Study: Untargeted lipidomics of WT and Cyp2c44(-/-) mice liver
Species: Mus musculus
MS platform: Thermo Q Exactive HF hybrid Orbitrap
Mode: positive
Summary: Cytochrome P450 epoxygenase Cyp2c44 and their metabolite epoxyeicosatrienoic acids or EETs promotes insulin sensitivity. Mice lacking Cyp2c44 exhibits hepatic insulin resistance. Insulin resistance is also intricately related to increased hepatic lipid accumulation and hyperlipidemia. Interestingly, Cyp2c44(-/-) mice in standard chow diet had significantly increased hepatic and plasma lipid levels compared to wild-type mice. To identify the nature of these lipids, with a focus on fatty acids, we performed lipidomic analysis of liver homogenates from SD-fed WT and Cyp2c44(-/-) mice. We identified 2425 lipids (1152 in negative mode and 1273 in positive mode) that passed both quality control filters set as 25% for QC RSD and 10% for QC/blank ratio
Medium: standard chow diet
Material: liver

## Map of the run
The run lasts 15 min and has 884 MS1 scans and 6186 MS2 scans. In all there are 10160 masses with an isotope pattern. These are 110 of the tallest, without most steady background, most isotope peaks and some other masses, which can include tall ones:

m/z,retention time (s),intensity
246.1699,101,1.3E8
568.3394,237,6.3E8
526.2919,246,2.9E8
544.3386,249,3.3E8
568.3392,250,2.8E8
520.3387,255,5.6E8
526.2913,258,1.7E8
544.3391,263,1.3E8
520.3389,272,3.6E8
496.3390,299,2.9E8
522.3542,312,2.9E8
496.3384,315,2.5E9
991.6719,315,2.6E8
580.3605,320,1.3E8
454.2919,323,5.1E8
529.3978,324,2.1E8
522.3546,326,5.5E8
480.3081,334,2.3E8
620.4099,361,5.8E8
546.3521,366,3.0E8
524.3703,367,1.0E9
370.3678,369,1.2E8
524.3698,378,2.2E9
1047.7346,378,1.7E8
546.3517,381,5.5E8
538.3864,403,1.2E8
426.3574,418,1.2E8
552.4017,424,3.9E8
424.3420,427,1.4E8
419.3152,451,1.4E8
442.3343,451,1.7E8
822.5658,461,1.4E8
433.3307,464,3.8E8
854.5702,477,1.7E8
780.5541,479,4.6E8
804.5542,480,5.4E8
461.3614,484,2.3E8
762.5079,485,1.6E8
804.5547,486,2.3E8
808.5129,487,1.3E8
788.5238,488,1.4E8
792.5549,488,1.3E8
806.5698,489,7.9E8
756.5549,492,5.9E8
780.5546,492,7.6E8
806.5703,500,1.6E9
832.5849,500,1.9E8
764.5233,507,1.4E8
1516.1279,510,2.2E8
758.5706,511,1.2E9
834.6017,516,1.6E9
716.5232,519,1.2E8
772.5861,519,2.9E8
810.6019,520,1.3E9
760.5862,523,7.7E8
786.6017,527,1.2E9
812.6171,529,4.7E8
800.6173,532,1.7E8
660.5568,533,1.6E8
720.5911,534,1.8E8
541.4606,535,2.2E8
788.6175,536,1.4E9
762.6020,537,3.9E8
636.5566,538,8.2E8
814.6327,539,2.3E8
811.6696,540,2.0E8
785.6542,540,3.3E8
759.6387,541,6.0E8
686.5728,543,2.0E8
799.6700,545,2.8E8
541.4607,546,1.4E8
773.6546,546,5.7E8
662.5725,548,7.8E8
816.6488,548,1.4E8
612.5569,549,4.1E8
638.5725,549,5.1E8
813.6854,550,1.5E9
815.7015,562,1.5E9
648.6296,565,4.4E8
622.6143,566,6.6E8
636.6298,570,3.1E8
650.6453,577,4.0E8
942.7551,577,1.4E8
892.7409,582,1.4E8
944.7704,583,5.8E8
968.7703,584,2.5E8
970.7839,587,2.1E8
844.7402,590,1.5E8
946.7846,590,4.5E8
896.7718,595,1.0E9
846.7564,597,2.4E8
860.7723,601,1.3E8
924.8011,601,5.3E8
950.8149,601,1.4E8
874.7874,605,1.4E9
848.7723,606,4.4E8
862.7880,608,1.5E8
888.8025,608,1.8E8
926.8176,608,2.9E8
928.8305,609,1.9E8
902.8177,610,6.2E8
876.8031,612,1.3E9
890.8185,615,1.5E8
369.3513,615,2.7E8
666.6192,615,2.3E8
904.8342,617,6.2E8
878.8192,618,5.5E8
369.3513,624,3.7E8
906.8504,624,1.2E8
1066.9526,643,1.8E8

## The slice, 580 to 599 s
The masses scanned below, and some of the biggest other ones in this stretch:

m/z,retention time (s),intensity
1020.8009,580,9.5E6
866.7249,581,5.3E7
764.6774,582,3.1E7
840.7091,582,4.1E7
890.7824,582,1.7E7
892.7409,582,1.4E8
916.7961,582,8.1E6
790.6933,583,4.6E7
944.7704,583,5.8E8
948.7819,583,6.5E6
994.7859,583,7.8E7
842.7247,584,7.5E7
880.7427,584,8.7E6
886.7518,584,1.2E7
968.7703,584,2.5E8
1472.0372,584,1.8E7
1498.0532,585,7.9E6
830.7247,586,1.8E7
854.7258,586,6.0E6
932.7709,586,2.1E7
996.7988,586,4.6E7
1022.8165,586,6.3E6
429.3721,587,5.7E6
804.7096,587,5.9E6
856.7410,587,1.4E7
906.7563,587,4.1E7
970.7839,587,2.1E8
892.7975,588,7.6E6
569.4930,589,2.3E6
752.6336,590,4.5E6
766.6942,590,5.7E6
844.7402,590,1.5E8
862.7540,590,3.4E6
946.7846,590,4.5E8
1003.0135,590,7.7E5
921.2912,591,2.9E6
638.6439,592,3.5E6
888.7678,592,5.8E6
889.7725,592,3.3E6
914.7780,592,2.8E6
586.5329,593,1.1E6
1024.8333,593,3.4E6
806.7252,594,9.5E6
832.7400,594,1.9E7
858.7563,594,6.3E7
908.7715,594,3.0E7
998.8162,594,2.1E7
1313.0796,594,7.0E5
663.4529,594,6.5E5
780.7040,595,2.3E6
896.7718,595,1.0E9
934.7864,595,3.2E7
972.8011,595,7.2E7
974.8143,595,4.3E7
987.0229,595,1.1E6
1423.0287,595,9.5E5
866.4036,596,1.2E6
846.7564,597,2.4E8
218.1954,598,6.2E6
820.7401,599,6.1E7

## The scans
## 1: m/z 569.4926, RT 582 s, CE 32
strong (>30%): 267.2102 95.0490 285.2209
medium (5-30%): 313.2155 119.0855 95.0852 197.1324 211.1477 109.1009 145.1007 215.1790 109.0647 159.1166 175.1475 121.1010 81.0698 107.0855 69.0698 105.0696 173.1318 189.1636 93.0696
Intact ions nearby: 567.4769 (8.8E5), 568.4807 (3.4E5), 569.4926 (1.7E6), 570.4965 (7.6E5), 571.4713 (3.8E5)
Tentative composition C38H65O3+.
Assigned peaks:
313.2155: C21H29O2+
285.2209: C20H29O+
267.2102: C20H27+
215.1790: C16H23+
211.1477: C16H19+
197.1324: C15H17+
189.1636: C14H21+
175.1475: C13H19+
173.1318: C13H17+
159.1166: C12H15+
145.1007: C11H13+
119.0855: C9H11+
109.1009: C8H13+
109.0647: C7H9O+
107.0855: C8H11+
105.0696: C8H9+
95.0852: C7H11+
95.0490: C6H7O+
93.0696: C7H9+
81.0698: C6H9+
69.0698: C5H9+

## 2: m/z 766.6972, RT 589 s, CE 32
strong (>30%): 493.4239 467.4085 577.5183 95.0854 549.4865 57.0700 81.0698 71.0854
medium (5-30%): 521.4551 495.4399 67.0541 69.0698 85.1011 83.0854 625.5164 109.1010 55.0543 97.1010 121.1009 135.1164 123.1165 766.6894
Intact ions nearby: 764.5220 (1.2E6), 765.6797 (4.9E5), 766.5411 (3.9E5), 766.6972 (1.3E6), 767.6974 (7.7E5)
Ion C47H92NO6+, likely [M+NH4]+ of C47H88O6; structure open. Likely class: Glycerolipids.
Assigned peaks:
766.6894: C47H92NO6+ precursor
577.5183: C37H69O4+
549.4865: C35H65O4+
521.4551: C33H61O4+
495.4399: C31H59O4+
493.4239: C31H57O4+
467.4085: C29H55O4+
135.1164: C10H15+
109.1010: C8H13+
97.1010: C7H13+
95.0854: C7H11+
85.1011: C6H13+
83.0854: C6H11+
81.0698: C6H9+
71.0854: C5H11+
69.0698: C5H9+
67.0541: C5H7+
57.0700: C4H9+
55.0543: C4H7+

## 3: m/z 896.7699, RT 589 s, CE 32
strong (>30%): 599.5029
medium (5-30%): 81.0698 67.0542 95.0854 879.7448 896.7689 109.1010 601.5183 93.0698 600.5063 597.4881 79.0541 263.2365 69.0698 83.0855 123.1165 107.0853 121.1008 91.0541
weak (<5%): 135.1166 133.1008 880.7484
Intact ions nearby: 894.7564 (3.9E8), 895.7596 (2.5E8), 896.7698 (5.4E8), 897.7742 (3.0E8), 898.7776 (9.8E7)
Level 3: TG 54:6 | C57H98O6 | [M+NH4]+. Only the total of carbons and double bonds is known.
Assigned peaks:
896.7689: C57H102NO6+ precursor
879.7448: C57H99O6+
601.5183: C39H69O4+
599.5029: C39H67O4+
597.4881: C39H65O4+
263.2365: C18H31O+
135.1166: C10H15+
133.1008: C10H13+
109.1010: C8H13+
107.0853: C8H11+
95.0854: C7H11+
93.0698: C7H9+
91.0541: C7H7+
83.0855: C6H11+
81.0698: C6H9+
79.0541: C6H7+
69.0698: C5H9+
67.0542: C5H7+

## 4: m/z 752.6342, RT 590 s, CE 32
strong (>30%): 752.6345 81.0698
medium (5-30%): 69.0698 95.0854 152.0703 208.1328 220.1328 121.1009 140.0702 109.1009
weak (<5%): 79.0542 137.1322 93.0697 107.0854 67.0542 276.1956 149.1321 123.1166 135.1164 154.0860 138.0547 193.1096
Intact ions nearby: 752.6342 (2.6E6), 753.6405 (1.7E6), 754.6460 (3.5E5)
Low-mass fragments fit 149.1321 C11H17+, 137.1322 C10H17+, 109.1009 C8H13+, 107.0854 C8H11+, 95.0854 C7H11+, 93.0697 C7H9+, 81.0698 C6H9+, 79.0542 C6H7+, 69.0698 C5H9+, 67.0542 C5H7+. Candidate ion formulas, none certain: C52H82NO2+, score 0.39. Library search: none.

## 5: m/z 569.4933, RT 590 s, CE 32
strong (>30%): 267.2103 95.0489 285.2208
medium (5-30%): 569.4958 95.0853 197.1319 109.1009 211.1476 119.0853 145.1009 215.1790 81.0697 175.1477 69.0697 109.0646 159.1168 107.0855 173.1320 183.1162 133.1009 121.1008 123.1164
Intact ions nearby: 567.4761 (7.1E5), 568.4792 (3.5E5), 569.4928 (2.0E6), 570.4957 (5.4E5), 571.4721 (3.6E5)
Tentative composition C38H65O3+.
Assigned peaks:
569.4958: C38H65O3+ precursor
285.2208: C20H29O+
267.2103: C20H27+
215.1790: C16H23+
211.1476: C16H19+
197.1319: C15H17+
183.1162: C14H15+
175.1477: C13H19+
173.1320: C13H17+
159.1168: C12H15+
145.1009: C11H13+
133.1009: C10H13+
119.0853: C9H11+
109.1009: C8H13+
109.0646: C7H9O+
107.0855: C8H11+
95.0853: C7H11+
95.0489: C6H7O+
81.0697: C6H9+
69.0697: C5H9+

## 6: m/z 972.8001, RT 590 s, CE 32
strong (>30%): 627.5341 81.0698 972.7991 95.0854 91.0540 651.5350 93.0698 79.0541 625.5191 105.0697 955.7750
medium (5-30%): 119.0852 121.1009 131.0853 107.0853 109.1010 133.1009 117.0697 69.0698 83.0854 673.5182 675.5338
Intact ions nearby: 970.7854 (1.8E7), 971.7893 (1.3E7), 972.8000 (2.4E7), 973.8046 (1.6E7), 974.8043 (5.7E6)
Level 3: TG 60:10 | C63H102O6 | [M+NH4]+.
Assigned peaks:
972.7991: C63H106NO6+ precursor
955.7750: C63H103O6+
675.5338: C45H71O4+
673.5182: C45H69O4+
651.5350: C43H71O4+
627.5341: C41H71O4+
625.5191: C41H69O4+
133.1009: C10H13+
131.0853: C10H11+
119.0852: C9H11+
117.0697: C9H9+
109.1010: C8H13+
107.0853: C8H11+
105.0697: C8H9+
95.0854: C7H11+
93.0698: C7H9+
91.0540: C7H7+
83.0854: C6H11+
81.0698: C6H9+
79.0541: C6H7+
69.0698: C5H9+

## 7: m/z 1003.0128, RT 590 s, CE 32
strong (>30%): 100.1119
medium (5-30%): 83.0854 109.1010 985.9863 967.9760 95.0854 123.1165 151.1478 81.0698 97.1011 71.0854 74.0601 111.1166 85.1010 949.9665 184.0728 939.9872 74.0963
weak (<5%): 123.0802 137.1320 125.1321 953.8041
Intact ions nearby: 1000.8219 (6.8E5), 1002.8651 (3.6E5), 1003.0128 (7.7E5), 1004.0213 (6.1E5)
Neutral losses: NH3 to 985.9863, H2O + NH3 to 967.9760. Low-mass fragments fit 151.1478 C11H19+, 111.1166 C8H15+, 109.1010 C8H13+, 100.1119 C6H14N+, 97.1011 C7H13+, 95.0854 C7H11+, 85.1010 C6H13+, 83.0854 C6H11+, 81.0698 C6H9+, 74.0963 C4H12N+, 74.0601 C3H8NO+, 71.0854 C5H11+. No confident formula. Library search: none.

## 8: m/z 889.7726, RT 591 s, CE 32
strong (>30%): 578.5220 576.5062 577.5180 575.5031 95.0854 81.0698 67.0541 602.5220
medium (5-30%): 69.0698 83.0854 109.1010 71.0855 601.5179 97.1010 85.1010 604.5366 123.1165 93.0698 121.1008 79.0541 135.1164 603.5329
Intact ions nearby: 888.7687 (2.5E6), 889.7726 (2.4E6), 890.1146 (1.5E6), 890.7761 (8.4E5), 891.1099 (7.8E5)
Tentative composition C55H102NO7+.

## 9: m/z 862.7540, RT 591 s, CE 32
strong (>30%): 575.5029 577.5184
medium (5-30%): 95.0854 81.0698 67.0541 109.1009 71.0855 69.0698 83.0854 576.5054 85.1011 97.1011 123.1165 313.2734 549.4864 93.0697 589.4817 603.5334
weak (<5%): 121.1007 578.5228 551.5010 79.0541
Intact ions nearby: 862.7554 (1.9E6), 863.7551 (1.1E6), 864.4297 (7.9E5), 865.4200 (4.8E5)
Ion C53H100NO7+, likely [M+NH4]+ of C53H96O7; structure open. Likely class: Glycerolipids. A better scan would help confirm this.
Assigned peaks:
603.5334: C39H71O4+
589.4817: C37H65O5+
577.5184: C37H69O4+
575.5029: C37H67O4+
551.5010: C35H67O4+
549.4864: C35H65O4+
313.2734: C19H37O3+
109.1009: C8H13+
97.1011: C7H13+
95.0854: C7H11+
93.0697: C7H9+
85.1011: C6H13+
83.0854: C6H11+
81.0698: C6H9+
71.0855: C5H11+
69.0698: C5H9+
67.0541: C5H7+

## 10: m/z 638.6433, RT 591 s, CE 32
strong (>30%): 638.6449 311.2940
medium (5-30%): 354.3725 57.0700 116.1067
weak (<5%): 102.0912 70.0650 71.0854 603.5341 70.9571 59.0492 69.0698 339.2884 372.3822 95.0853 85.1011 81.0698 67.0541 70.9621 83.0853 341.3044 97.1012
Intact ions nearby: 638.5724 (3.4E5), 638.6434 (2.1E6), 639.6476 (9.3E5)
Candidate ion formulas, none certain: C41H84NO3+, score 0.63. If C41H84NO3+: fragments: 372.3822 C23H50NO2+, 354.3725 C23H48NO+, 341.3044 C21H41O3+, 339.2884 C21H39O3+, 311.2940 C20H39O2+, 116.1067 C6H14NO+, 102.0912 C5H12NO+, 95.0853 C7H11+, 85.1011 C6H13+, 83.0853 C6H11+, 81.0698 C6H9+, 71.0854 C5H11+, 70.0650 C4H8N+, 69.0698 C5H9+, 67.0541 C5H7+, 59.0492 C3H7O+, 57.0700 C4H9+. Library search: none.

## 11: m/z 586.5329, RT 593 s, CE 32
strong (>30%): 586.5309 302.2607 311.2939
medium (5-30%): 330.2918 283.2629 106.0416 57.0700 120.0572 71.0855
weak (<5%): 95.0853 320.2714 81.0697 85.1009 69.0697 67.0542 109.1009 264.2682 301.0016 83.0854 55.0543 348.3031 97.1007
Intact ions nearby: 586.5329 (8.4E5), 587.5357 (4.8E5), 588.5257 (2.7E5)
Low-mass fragments fit 109.1009 C8H13+, 95.0853 C7H11+, 85.1009 C6H13+, 83.0854 C6H11+, 81.0697 C6H9+, 71.0855 C5H11+, 69.0697 C5H9+, 67.0542 C5H7+, 57.0700 C4H9+. Candidate ion formulas, none certain: C36H73ClNO2+, score 0.11. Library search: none.

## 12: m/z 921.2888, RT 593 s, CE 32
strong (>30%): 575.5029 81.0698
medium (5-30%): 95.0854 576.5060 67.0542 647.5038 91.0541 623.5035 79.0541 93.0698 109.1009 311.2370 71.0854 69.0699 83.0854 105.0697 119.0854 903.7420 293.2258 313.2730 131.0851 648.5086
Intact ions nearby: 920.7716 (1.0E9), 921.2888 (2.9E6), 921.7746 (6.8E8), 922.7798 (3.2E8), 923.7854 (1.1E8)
Low-mass fragments fit 131.0851 C10H11+, 119.0854 C9H11+, 109.1009 C8H13+, 105.0697 C8H9+, 95.0854 C7H11+, 93.0698 C7H9+, 91.0541 C7H7+, 83.0854 C6H11+, 81.0698 C6H9+, 79.0541 C6H7+, 71.0854 C5H11+, 69.0699 C5H9+, 67.0542 C5H7+. No confident formula. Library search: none. The spectrum may be mixed.

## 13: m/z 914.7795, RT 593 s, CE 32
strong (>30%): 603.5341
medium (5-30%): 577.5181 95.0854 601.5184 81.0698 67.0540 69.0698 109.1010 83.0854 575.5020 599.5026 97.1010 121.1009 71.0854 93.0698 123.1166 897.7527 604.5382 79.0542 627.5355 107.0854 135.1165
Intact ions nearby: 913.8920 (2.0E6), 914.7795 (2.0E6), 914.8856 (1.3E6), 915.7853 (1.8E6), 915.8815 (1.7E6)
Tentative composition C57H104NO7+.
Assigned peaks:
897.7527: C57H101O7+
627.5355: C41H71O4+
603.5341: C39H71O4+
601.5184: C39H69O4+
599.5026: C39H67O4+
577.5181: C37H69O4+
575.5020: C37H67O4+
135.1165: C10H15+
109.1010: C8H13+
107.0854: C8H11+
97.1010: C7H13+
95.0854: C7H11+
93.0698: C7H9+
83.0854: C6H11+
81.0698: C6H9+
79.0542: C6H7+
71.0854: C5H11+
69.0698: C5H9+
67.0540: C5H7+

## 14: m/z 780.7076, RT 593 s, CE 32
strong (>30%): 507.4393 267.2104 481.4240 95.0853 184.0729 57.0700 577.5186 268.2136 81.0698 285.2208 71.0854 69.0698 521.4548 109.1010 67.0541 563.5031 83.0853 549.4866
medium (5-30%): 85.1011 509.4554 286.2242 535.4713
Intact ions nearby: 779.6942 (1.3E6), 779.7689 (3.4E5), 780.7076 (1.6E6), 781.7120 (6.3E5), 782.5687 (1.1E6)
Formula only (level 4): ion C48H94NO6+; adduct uncertain.
Assigned peaks:
577.5186: C37H69O4+
563.5031: C36H67O4+
549.4866: C35H65O4+
535.4713: C34H63O4+
521.4548: C33H61O4+
509.4554: C32H61O4+
507.4393: C32H59O4+
481.4240: C30H57O4+
285.2208: C20H29O+
267.2104: C20H27+
109.1010: C8H13+
95.0853: C7H11+
85.1011: C6H13+
83.0853: C6H11+
81.0698: C6H9+
71.0854: C5H11+
69.0698: C5H9+
67.0541: C5H7+
57.0700: C4H9+

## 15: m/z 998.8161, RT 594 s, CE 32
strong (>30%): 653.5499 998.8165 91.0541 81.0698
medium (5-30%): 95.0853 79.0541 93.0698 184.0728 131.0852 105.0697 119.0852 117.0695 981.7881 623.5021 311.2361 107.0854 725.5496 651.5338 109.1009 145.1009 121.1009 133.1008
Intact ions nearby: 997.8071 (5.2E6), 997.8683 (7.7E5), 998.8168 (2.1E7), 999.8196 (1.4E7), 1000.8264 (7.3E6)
[M+NH4]+ of TG 62:11, C65H104O6 (rule-based lipid annotation).
Assigned peaks:
998.8165: C65H108NO6+ precursor
981.7881: C65H105O6+
725.5496: C49H73O4+
653.5499: C43H73O4+
651.5338: C43H71O4+
623.5021: C41H67O4+
311.2361: C22H31O+
145.1009: C11H13+
133.1008: C10H13+
131.0852: C10H11+
119.0852: C9H11+
117.0695: C9H9+
109.1009: C8H13+
107.0854: C8H11+
105.0697: C8H9+
95.0853: C7H11+
93.0698: C7H9+
91.0541: C7H7+
81.0698: C6H9+
79.0541: C6H7+

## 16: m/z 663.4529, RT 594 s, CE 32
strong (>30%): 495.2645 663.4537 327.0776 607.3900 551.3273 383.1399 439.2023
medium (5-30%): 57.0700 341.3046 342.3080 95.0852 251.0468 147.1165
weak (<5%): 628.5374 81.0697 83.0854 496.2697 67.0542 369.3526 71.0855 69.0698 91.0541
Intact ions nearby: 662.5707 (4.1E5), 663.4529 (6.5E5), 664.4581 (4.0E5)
Likely Tris(2,4-di-tert-butylphenyl)phosphate, CC(C)(C)c1ccc(OP(=O)(Oc2ccc(C(C)(C)C)cc2C(C)(C)C)Oc2ccc(C(C)(C)C)cc2C(C)(C)C)c(C(C)(C)C)c1 or a close isomer (C42H63O4P, [M+H]+). Likely class: Organic phosphoric acids and derivatives.
Possible structures for C42H63O4P [M+H]+ (probability):
Tris(2,4-di-tert-butylphenyl)phosphate, CC(C)(C)c1ccc(OP(=O)(Oc2ccc(C(C)(C)C)cc2C(C)(C)C)Oc2ccc(C(C)(C)C)cc2C(C)(C)C)c(C(C)(C)C)c1 (0.30)
tris(3,5-ditert-butylphenyl) phosphate, CC(C)(C)c1cc(OP(=O)(Oc2cc(C(C)(C)C)cc(C(C)(C)C)c2)Oc2cc(C(C)(C)C)cc(C(C)(C)C)c2)cc(C(C)(C)C)c1 (0.05)
tris[2-(2,4,4-trimethylpentan-2-yl)phenyl] phosphate, CC(C)(C)CC(C)(C)c1ccccc1OP(=O)(Oc1ccccc1C(C)(C)CC(C)(C)C)Oc1ccccc1C(C)(C)CC(C)(C)C (0.05)
not listed (0.60)
Assigned peaks:
663.4537: C42H64O4P+ precursor
607.3900: C38H56O4P+
551.3273: C34H48O4P+
495.2645: C30H40O4P+
439.2023: C26H32O4P+
383.1399: C22H24O4P+
327.0776: C18H16O4P+
251.0468: C12H12O4P+
147.1165: C11H15+
95.0852: C7H11+
83.0854: C6H11+
81.0697: C6H9+
57.0700: C4H9+

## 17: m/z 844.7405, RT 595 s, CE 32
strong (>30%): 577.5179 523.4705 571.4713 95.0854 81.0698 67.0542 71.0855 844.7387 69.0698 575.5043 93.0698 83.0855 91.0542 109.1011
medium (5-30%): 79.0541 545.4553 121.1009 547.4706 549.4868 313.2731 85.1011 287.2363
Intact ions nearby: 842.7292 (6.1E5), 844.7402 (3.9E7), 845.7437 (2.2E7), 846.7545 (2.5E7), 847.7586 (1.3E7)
triacylglycerol; TG 50:4; C53H94O6; [M+NH4]+. Sum composition; the individual chains are not resolved.
Assigned peaks:
844.7387: C53H98NO6+ precursor
577.5179: C37H69O4+
575.5043: C37H67O4+
571.4713: C37H63O4+
549.4868: C35H65O4+
547.4706: C35H63O4+
545.4553: C35H61O4+
523.4705: C33H63O4+
313.2731: C19H37O3+
287.2363: C20H31O+
109.1011: C8H13+
95.0854: C7H11+
93.0698: C7H9+
91.0542: C7H7+
85.1011: C6H13+
83.0855: C6H11+
81.0698: C6H9+
79.0541: C6H7+
71.0855: C5H11+
69.0698: C5H9+
67.0542: C5H7+

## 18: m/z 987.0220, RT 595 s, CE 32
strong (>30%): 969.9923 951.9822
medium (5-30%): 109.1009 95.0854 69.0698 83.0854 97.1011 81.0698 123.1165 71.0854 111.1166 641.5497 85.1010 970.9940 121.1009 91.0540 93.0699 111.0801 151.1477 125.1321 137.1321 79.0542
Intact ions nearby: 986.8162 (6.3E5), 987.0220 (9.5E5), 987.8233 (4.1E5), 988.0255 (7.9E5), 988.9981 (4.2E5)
Neutral losses: NH3 to 969.9923, H2O + NH3 to 951.9822. Low-mass fragments fit 151.1477 C11H19+, 137.1321 C10H17+, 125.1321 C9H17+, 111.1166 C8H15+, 109.1009 C8H13+, 97.1011 C7H13+, 95.0854 C7H11+, 93.0699 C7H9+, 91.0540 C7H7+, 85.1010 C6H13+, 83.0854 C6H11+, 81.0698 C6H9+, 79.0542 C6H7+, 71.0854 C5H11+, 69.0698 C5H9+. No confident formula. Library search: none.

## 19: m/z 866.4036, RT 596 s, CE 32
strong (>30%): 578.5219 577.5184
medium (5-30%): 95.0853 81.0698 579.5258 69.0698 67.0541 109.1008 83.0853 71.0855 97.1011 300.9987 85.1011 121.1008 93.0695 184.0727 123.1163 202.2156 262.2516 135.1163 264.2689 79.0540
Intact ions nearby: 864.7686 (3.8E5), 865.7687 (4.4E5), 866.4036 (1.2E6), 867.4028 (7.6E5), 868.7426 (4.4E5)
Low-mass fragments fit 135.1163 C10H15+, 109.1008 C8H13+, 97.1011 C7H13+, 95.0853 C7H11+, 93.0695 C7H9+, 85.1011 C6H13+, 83.0853 C6H11+, 81.0698 C6H9+, 79.0540 C6H7+, 71.0855 C5H11+, 69.0698 C5H9+, 67.0541 C5H7+. No confident formula. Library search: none.

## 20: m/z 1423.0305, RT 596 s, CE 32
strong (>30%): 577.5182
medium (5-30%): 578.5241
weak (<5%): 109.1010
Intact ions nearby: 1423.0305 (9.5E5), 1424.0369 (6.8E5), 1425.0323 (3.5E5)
The ion is C77H150NO17P2+. Some main peaks are unassigned, so the spectrum may be mixed.

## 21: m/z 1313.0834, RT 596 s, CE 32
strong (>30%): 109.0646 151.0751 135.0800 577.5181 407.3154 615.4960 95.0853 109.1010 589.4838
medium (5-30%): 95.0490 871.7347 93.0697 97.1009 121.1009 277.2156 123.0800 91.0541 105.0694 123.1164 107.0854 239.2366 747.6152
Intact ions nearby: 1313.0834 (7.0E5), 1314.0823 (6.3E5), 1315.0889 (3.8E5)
Low-mass fragments fit 109.1010 C8H13+, 107.0854 C8H11+, 105.0694 C8H9+, 97.1009 C7H13+, 95.0853 C7H11+, 93.0697 C7H9+, 91.0541 C7H7+. No confident formula. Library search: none.

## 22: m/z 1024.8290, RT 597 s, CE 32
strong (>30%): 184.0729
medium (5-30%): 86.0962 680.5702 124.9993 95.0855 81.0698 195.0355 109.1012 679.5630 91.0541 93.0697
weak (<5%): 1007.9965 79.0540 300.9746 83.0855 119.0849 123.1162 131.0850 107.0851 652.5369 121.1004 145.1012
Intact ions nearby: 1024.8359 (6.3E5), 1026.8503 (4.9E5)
Low-mass fragments fit 109.1012 C8H13+, 95.0855 C7H11+, 93.0697 C7H9+, 91.0541 C7H7+, 86.0962 C5H12N+, 81.0698 C6H9+. No confident formula. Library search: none.

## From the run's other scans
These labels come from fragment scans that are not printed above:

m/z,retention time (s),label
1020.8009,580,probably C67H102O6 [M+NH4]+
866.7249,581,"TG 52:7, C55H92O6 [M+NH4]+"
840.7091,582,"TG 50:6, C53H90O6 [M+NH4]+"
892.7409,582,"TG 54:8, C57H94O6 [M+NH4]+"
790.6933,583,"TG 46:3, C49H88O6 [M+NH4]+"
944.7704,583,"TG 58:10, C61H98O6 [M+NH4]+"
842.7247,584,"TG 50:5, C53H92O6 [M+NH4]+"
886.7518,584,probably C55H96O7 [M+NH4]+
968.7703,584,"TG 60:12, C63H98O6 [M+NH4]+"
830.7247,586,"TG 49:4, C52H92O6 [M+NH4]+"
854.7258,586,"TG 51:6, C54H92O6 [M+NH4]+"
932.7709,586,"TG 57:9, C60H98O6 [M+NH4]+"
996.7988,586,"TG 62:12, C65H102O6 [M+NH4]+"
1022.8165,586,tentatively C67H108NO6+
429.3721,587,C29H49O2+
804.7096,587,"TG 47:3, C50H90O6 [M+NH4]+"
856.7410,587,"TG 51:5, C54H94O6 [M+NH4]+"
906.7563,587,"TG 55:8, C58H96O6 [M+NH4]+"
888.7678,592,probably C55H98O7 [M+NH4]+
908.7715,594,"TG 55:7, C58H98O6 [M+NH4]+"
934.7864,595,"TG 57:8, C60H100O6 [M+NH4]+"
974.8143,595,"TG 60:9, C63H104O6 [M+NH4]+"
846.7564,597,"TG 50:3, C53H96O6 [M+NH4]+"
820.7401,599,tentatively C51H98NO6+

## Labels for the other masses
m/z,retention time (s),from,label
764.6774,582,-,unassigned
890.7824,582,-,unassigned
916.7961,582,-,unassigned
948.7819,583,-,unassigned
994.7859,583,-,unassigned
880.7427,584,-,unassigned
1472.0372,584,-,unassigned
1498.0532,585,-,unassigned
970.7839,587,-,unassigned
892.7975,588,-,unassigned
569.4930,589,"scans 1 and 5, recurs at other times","tentatively C38H65O3+ (perhaps background, or a peak's tail)"
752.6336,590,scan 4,unassigned
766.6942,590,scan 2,probably C47H88O6 [M+NH4]+
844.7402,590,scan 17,"TG 50:4, C53H94O6 [M+NH4]+"
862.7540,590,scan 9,probably C53H96O7 [M+NH4]+
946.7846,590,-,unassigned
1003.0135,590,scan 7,unassigned
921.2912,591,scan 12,unassigned
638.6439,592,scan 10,unassigned
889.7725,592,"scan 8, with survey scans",probably an isotope peak of 888.7678
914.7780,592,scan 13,tentatively C57H104NO7+
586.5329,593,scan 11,unassigned
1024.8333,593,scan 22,unassigned
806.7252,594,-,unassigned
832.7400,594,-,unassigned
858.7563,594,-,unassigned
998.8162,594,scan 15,"TG 62:11, C65H104O6 [M+NH4]+"
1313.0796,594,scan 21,unassigned
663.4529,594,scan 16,"likely Tris(2,4-di-tert-butylphenyl)phosphate or an isomer, C42H63O4P [M+H]+, usually a lab contaminant"
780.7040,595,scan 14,C48H94NO6+
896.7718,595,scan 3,"TG 54:6, C57H98O6 [M+NH4]+"
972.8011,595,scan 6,"TG 60:10, C63H102O6 [M+NH4]+"
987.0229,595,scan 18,unassigned
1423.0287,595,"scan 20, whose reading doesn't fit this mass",unassigned
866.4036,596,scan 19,unassigned
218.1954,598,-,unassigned